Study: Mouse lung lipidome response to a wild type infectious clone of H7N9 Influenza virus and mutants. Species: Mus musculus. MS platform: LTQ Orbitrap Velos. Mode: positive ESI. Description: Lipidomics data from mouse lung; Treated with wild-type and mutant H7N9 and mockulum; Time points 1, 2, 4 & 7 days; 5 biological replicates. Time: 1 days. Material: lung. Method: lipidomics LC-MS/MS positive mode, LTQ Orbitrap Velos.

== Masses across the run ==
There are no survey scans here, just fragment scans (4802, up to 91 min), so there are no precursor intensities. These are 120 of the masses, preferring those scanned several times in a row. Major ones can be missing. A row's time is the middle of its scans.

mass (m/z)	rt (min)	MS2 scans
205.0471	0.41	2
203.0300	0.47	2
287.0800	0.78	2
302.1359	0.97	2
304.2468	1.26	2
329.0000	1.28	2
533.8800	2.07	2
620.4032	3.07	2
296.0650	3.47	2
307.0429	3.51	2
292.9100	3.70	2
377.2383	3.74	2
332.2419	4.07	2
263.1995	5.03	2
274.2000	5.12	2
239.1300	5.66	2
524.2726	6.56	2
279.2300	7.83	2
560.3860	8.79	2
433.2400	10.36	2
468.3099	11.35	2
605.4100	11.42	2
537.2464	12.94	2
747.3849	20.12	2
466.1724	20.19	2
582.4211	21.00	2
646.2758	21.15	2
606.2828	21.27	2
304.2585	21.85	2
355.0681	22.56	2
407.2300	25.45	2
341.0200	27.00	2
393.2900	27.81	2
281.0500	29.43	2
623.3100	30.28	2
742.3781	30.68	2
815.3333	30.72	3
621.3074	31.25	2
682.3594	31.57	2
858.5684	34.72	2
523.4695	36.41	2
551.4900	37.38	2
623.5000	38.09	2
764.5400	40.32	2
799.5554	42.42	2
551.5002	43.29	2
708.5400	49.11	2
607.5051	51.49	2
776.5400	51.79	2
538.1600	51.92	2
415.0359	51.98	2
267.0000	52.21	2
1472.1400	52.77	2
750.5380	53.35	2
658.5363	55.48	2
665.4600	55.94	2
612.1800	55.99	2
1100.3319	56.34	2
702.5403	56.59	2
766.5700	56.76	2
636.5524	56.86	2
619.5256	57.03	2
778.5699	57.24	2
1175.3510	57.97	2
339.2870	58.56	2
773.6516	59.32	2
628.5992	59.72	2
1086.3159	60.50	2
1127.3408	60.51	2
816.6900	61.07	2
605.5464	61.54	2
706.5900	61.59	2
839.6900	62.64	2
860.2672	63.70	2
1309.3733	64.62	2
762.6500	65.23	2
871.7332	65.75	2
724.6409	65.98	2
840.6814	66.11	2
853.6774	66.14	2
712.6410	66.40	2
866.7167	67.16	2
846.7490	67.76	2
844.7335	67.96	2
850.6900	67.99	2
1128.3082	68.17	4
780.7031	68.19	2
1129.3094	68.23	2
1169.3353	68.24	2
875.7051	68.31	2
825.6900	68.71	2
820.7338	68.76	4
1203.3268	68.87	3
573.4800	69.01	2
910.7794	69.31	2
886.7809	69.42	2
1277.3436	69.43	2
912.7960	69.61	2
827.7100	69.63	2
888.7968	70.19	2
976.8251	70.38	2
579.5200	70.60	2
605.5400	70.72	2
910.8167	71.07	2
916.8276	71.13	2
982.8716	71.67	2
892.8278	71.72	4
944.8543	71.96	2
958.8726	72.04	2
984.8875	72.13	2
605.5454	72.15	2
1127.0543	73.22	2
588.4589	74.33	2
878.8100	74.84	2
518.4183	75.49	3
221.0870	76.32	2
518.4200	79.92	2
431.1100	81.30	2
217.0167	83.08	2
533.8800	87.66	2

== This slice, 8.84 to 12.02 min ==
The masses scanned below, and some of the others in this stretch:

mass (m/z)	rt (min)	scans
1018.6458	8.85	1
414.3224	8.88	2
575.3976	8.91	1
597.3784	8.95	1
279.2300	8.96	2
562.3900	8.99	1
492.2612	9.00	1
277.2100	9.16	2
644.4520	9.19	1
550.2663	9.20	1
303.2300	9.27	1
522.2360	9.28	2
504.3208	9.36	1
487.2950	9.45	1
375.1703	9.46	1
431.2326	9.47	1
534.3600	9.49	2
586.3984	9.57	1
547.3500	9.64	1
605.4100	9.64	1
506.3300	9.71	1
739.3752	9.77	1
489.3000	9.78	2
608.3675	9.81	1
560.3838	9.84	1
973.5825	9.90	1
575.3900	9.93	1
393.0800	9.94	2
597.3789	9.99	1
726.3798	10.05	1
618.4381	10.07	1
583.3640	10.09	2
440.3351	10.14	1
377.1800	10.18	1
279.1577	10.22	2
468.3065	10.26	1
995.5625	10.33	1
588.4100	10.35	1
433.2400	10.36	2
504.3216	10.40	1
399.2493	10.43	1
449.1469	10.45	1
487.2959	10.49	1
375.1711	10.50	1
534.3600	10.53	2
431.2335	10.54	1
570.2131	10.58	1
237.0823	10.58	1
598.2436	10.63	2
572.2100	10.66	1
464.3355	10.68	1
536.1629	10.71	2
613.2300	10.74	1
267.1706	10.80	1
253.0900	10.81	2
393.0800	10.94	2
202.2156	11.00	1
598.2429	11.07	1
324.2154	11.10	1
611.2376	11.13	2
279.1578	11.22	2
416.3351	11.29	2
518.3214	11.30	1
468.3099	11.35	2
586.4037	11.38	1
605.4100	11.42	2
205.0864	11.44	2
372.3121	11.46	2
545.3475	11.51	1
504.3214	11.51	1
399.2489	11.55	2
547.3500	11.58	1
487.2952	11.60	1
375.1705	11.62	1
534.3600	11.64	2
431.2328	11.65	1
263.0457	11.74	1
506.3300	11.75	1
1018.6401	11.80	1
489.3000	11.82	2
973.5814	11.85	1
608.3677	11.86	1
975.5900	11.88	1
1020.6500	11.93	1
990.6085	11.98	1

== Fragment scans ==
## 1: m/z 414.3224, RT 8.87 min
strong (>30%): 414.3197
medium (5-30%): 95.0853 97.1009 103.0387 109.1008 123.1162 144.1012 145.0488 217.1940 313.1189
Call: By mass alone: 144.1012 C7H14NO2+, 123.1162 C9H15+, 109.1008 C8H13+, 103.0387 C4H7O3+, 97.1009 C7H13+, 95.0853 C7H11+.

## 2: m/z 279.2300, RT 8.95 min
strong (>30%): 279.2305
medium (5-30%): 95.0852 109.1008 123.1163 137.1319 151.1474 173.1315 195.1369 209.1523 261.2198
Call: Composition C18H31O2+; not identified further.
Annotated peaks:
- 279.2305 C18H31O2+ (precursor)
- 261.2198 C18H29O+ (loss of H2O)
- 209.1523 C13H21O2+ (loss of C5H10)
- 195.1369 C12H19O2+ (loss of C6H12)
- 151.1474 C11H19+
- 137.1319 C10H17+
- 123.1163 C9H15+
- 109.1008 C8H13+
- 95.0852 C7H11+

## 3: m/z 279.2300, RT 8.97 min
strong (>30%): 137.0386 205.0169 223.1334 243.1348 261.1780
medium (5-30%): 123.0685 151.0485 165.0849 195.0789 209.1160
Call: Composition C18H31O2+; not identified further. This scan alone may not settle the call. Much of the strong signal is not assigned to this ion.

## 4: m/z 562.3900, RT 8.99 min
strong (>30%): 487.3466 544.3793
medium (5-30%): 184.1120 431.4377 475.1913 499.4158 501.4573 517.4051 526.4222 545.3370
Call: Mass differences fit H2O to 544.3793. Ranked ion formulas (unconfirmed): C33H56NO4S+, score 0.09.

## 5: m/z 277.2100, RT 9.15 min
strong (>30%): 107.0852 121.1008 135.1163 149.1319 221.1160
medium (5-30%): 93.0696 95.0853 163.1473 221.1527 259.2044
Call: Ranked ion formulas (unconfirmed): C13H29N2O4+, score 0.14.

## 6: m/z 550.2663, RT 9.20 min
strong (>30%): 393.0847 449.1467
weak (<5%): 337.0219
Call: No annotation.

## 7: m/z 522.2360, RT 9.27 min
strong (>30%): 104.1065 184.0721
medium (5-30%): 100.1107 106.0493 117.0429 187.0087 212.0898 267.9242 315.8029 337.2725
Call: By mass alone: 106.0493 C3H8NO3+, 104.1065 C5H14NO+.

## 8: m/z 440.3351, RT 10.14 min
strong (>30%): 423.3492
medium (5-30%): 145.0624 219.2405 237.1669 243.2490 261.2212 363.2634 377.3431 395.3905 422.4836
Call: Ion formula probably C25H46NO5+. This scan alone may not settle the call. Much of the strong signal is not assigned to this ion.

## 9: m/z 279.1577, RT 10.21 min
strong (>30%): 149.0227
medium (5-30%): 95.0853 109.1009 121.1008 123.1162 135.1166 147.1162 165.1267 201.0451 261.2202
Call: Likely formula C16H22O4 ([M+H]+, ion C16H23O4+). Likely class: Benzene and substituted derivatives.
Annotated peaks:
- 165.1267 C11H17O+
- 149.0227 C8H5O3+
- 147.1162 C11H15+
- 135.1166 C10H15+
- 123.1162 C9H15+
- 121.1008 C9H13+
- 109.1009 C8H13+
- 95.0853 C7H11+

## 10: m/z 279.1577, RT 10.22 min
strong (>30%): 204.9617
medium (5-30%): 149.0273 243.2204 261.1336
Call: Composition C16H23O4+; not identified further. This scan alone may not settle the call. Much of the strong signal is not assigned to this ion.

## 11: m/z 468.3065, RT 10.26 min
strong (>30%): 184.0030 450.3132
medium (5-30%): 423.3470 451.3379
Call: Ion formula probably C22H47NO7P+.

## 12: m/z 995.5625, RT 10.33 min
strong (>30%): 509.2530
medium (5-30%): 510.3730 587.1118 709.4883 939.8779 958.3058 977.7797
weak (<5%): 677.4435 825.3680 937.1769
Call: Likely formula C29H43O4P ([2M+Na]+, ion C58H86NaO8P2+). Another ion of the same compound would help confirm this.

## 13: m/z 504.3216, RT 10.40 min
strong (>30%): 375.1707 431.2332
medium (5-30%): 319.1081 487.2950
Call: Ion formula probably C29H47NO4P+.
Candidates for C29H43O4P [M+NH4]+, with the chance of each:
- CC(C)(C)c1cc2c(c(C(C)(C)C)c1)OP(=O)(O)Oc1c(cc(C(C)(C)C)cc1C(C)(C)C)C2: 39%
- none of these: 61%
Annotated peaks:
- 487.2950 C29H44O4P+ (loss of NH3)
- 431.2332 C25H36O4P+ (loss of C4H11N)
- 375.1707 C21H28O4P+
- 319.1081 C17H20O4P+

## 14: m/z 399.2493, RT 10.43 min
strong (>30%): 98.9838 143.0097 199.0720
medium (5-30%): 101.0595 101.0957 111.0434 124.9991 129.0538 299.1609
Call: Likely Tri(butoxyethyl)phosphate, CCCCOCCOP(=O)(OCCOCCCC)OCCOCCCC or a close isomer (C18H39O7P, [M+H]+). Likely class: Organic phosphoric acids and derivatives.
Candidates for C18H39O7P [M+H]+, with the chance of each:
- Tri(butoxyethyl)phosphate, CCCCOCCOP(=O)(OCCOCCCC)OCCOCCCC: 45%
- none of these: 55%
Annotated peaks:
- 299.1609 C12H28O6P+
- 199.0720 C6H16O5P+
- 143.0097 C2H8O5P+
- 129.0538 C6H9O3+
- 124.9991 C2H6O4P+
- 111.0434 C6H7O2+
- 101.0957 C6H13O+
- 101.0595 C5H9O2+
- 98.9838 H4O4P+

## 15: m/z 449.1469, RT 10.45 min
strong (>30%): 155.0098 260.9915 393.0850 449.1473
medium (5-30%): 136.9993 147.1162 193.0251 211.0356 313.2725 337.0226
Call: Mass differences fit C4H8 to 393.0850. By mass alone: 147.1162 C11H15+. Ranked ion formulas (unconfirmed): C19H31O8P2+, score 0.16.

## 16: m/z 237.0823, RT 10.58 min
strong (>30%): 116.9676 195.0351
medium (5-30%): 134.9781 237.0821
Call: Reads as inorganic or metal-containing ion.

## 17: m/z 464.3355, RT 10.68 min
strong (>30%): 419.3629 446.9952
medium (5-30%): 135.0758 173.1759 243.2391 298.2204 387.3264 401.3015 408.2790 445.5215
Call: By mass alone: 173.1759 C8H21N4+.

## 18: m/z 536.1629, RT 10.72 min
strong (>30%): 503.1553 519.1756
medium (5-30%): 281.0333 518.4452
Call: Reads as siloxane background ion. This scan alone may not settle the call.

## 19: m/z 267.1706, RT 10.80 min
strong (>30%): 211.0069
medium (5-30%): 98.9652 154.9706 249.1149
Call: Composition C12H28O4P+; not identified further. This scan alone may not settle the call. Much of the strong signal is not assigned to this ion.

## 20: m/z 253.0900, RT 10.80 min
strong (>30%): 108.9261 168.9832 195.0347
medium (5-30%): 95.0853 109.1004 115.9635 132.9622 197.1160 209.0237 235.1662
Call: By mass alone: 109.1004 C8H13+, 95.0853 C7H11+.

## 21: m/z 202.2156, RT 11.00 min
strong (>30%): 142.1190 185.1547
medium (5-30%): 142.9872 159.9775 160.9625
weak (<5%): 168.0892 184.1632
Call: Ion formula probably C12H28NO+. Much of the strong signal is not assigned to this ion.

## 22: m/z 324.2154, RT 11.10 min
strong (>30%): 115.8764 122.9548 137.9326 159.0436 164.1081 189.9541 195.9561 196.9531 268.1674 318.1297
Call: Ion formula probably C18H30NO4+.

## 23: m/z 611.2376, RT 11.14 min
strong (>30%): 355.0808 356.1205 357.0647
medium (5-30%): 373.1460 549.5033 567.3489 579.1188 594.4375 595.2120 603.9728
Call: Reads as siloxane background ion. This scan alone may not settle the call.

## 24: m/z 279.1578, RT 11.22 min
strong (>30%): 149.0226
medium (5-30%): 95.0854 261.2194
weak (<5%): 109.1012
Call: Likely formula C16H22O4 ([M+H]+, ion C16H23O4+). Likely class: Benzene and substituted derivatives.
Annotated peaks:
- 149.0226 C8H5O3+
- 109.1012 C8H13+
- 95.0854 C7H11+

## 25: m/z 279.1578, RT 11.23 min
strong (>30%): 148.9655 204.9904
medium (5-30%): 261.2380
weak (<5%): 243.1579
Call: Composition C16H23O4+; not identified further. This scan alone may not settle the call. Much of the strong signal is not assigned to this ion.

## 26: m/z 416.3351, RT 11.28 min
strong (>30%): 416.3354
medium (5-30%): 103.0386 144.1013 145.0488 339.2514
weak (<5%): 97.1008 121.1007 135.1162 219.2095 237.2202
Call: Likely the lipid CAR 16:0;O (C23H45NO5, [M+H]+).
Annotated peaks:
- 416.3354 C23H46NO5+ (precursor)
- 339.2514 C20H35O4+
- 237.2202 C16H29O+
- 219.2095 C16H27+
- 145.0488 C6H9O4+
- 144.1013 C7H14NO2+
- 135.1162 C10H15+
- 121.1007 C9H13+
- 103.0386 C4H7O3+
- 97.1008 C7H13+

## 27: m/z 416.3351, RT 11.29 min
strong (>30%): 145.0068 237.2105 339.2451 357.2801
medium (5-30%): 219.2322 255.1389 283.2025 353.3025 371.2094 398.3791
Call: Ion formula probably C23H46NO5+. This scan alone may not settle the call. Much of the strong signal is not assigned to this ion.

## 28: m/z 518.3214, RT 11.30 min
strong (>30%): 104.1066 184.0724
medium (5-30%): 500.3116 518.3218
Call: Likely formula C26H48NO7P ([M+H]+, ion C26H49NO7P+). Likely class: Glycerophospholipids.
Annotated peaks:
- 518.3218 C26H49NO7P+ (precursor)
- 500.3116 C26H47NO6P+ (loss of H2O)
- 184.0724 C5H15NO4P+
- 104.1066 C5H14NO+

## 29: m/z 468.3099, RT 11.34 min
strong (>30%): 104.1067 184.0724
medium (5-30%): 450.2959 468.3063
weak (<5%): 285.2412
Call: Ranked ion formulas (unconfirmed): C29H42NO4+, score 0.56; C26H46NO4S+, score 0.20. Top candidate: [M+H]+ of C29H41NO4. Assuming C29H42NO4+: peaks explained: 285.2412 C17H33O3+, 104.1067 C5H14NO+.

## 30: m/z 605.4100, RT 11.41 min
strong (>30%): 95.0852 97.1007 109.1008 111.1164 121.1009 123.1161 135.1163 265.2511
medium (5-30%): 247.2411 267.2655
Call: By mass alone: 135.1163 C10H15+, 123.1161 C9H15+, 121.1009 C9H13+, 111.1164 C8H15+, 109.1008 C8H13+, 97.1007 C7H13+, 95.0852 C7H11+.

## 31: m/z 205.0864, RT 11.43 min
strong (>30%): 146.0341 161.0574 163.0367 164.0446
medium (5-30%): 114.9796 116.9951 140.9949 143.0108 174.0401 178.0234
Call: Unassigned.

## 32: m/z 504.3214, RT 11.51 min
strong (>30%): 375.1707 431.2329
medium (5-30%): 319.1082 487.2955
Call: Ion formula probably C29H47NO4P+.
Candidates for C29H43O4P [M+NH4]+, with the chance of each:
- CC(C)(C)c1cc2c(c(C(C)(C)C)c1)OP(=O)(O)Oc1c(cc(C(C)(C)C)cc1C(C)(C)C)C2: 39%
- none of these: 61%
Annotated peaks:
- 487.2955 C29H44O4P+ (loss of NH3)
- 431.2329 C25H36O4P+ (loss of C4H11N)
- 375.1707 C21H28O4P+
- 319.1082 C17H20O4P+

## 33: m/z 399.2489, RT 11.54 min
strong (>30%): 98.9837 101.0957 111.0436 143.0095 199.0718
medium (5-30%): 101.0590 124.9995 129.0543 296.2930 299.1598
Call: Likely Tri(butoxyethyl)phosphate, CCCCOCCOP(=O)(OCCOCCCC)OCCOCCCC or a close isomer (C18H39O7P, [M+H]+). Likely class: Organic phosphoric acids and derivatives.
Candidates for C18H39O7P [M+H]+, with the chance of each:
- Tri(butoxyethyl)phosphate, CCCCOCCOP(=O)(OCCOCCCC)OCCOCCCC: 44%
- none of these: 56%
Annotated peaks:
- 299.1598 C12H28O6P+
- 199.0718 C6H16O5P+
- 143.0095 C2H8O5P+
- 129.0543 C6H9O3+
- 124.9995 C2H6O4P+
- 111.0436 C6H7O2+
- 101.0957 C6H13O+
- 101.0590 C5H9O2+
- 98.9837 H4O4P+

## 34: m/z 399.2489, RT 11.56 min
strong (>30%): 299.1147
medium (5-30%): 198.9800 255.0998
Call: Composition C18H40O7P+; not identified further. This scan alone may not settle the call. Much of the strong signal is not assigned to this ion.

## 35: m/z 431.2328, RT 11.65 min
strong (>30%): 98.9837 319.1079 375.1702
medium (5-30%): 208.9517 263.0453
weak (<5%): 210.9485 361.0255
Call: Mass differences fit C4H8 to 375.1702. Ranked ion formulas (unconfirmed): C25H36O4P+, score 0.19.

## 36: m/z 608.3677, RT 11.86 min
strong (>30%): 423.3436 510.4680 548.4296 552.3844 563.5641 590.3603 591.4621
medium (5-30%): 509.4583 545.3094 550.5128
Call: Mass differences fit H2O to 590.3603.

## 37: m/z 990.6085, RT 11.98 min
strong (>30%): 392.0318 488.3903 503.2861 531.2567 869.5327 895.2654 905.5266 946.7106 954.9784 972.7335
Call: Ion formula probably C58H90NO8P2+. Another ion of the same compound would help confirm this.

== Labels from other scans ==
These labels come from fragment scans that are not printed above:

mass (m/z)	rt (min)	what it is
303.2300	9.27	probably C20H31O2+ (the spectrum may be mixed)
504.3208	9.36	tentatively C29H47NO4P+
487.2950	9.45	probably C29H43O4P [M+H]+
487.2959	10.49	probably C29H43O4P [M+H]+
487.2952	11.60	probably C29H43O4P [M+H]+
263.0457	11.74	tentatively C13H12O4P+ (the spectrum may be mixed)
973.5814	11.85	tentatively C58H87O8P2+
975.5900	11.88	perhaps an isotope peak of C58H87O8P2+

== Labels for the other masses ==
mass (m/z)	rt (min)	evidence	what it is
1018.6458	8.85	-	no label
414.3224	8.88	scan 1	no label
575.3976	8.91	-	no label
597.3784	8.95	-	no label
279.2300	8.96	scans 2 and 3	C18H31O2+
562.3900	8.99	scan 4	no label
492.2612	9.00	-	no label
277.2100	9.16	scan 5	no label
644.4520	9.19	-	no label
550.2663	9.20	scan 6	no label
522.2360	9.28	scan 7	no label
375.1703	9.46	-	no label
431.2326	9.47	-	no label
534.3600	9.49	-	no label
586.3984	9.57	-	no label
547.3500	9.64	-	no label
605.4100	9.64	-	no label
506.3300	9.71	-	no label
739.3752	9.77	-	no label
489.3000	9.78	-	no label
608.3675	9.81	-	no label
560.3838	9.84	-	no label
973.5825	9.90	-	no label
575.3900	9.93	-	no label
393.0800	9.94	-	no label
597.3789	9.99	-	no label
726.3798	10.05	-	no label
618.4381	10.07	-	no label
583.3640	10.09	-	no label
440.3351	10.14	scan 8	tentatively C25H46NO5+ (the spectrum may be mixed)
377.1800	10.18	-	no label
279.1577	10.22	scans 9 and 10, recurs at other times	probably C16H22O4 [M+H]+ (perhaps background, or a peak's tail)
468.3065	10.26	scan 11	tentatively C22H47NO7P+
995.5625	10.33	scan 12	probably C29H43O4P [2M+Na]+
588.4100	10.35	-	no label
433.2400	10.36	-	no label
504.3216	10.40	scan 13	tentatively C29H47NO4P+
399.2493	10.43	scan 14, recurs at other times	likely Tri(butoxyethyl)phosphate or an isomer, C18H39O7P [M+H]+, usually a lab contaminant (perhaps background, or a peak's tail)
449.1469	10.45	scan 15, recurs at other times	no label (perhaps background, or a peak's tail)
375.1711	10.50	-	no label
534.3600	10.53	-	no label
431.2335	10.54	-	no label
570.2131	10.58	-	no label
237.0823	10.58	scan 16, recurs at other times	probably an inorganic or metal-containing ion (perhaps background, or a peak's tail)
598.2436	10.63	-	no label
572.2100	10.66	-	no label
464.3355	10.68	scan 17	no label
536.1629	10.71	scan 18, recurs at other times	probably a siloxane background ion (perhaps background, or a peak's tail)
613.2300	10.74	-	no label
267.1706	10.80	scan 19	probably C12H28O4P+ (the spectrum may be mixed)
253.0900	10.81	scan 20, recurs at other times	no label (perhaps background, or a peak's tail)
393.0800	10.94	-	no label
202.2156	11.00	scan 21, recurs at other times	tentatively C12H28NO+ (the spectrum may be mixed) (perhaps background, or a peak's tail)
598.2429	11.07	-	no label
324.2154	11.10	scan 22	tentatively C18H30NO4+
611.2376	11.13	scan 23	probably a siloxane background ion
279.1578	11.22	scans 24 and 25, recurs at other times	probably C16H22O4 [M+H]+ (perhaps background, or a peak's tail)
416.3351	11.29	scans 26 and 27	likely CAR 16:0;O, C23H45NO5 [M+H]+
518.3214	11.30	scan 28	probably C26H48NO7P [M+H]+
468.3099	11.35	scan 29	no label
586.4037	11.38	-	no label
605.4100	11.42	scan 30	no label
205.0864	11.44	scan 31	no label
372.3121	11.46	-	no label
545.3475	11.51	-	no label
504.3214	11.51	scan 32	tentatively C29H47NO4P+
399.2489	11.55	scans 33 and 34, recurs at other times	likely Tri(butoxyethyl)phosphate or an isomer, C18H39O7P [M+H]+, usually a lab contaminant (perhaps background, or a peak's tail)
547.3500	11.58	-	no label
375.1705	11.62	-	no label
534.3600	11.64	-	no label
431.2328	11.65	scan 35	no label
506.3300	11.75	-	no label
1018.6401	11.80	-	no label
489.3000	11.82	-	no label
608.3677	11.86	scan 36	no label
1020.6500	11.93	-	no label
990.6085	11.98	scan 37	tentatively C58H90NO8P2+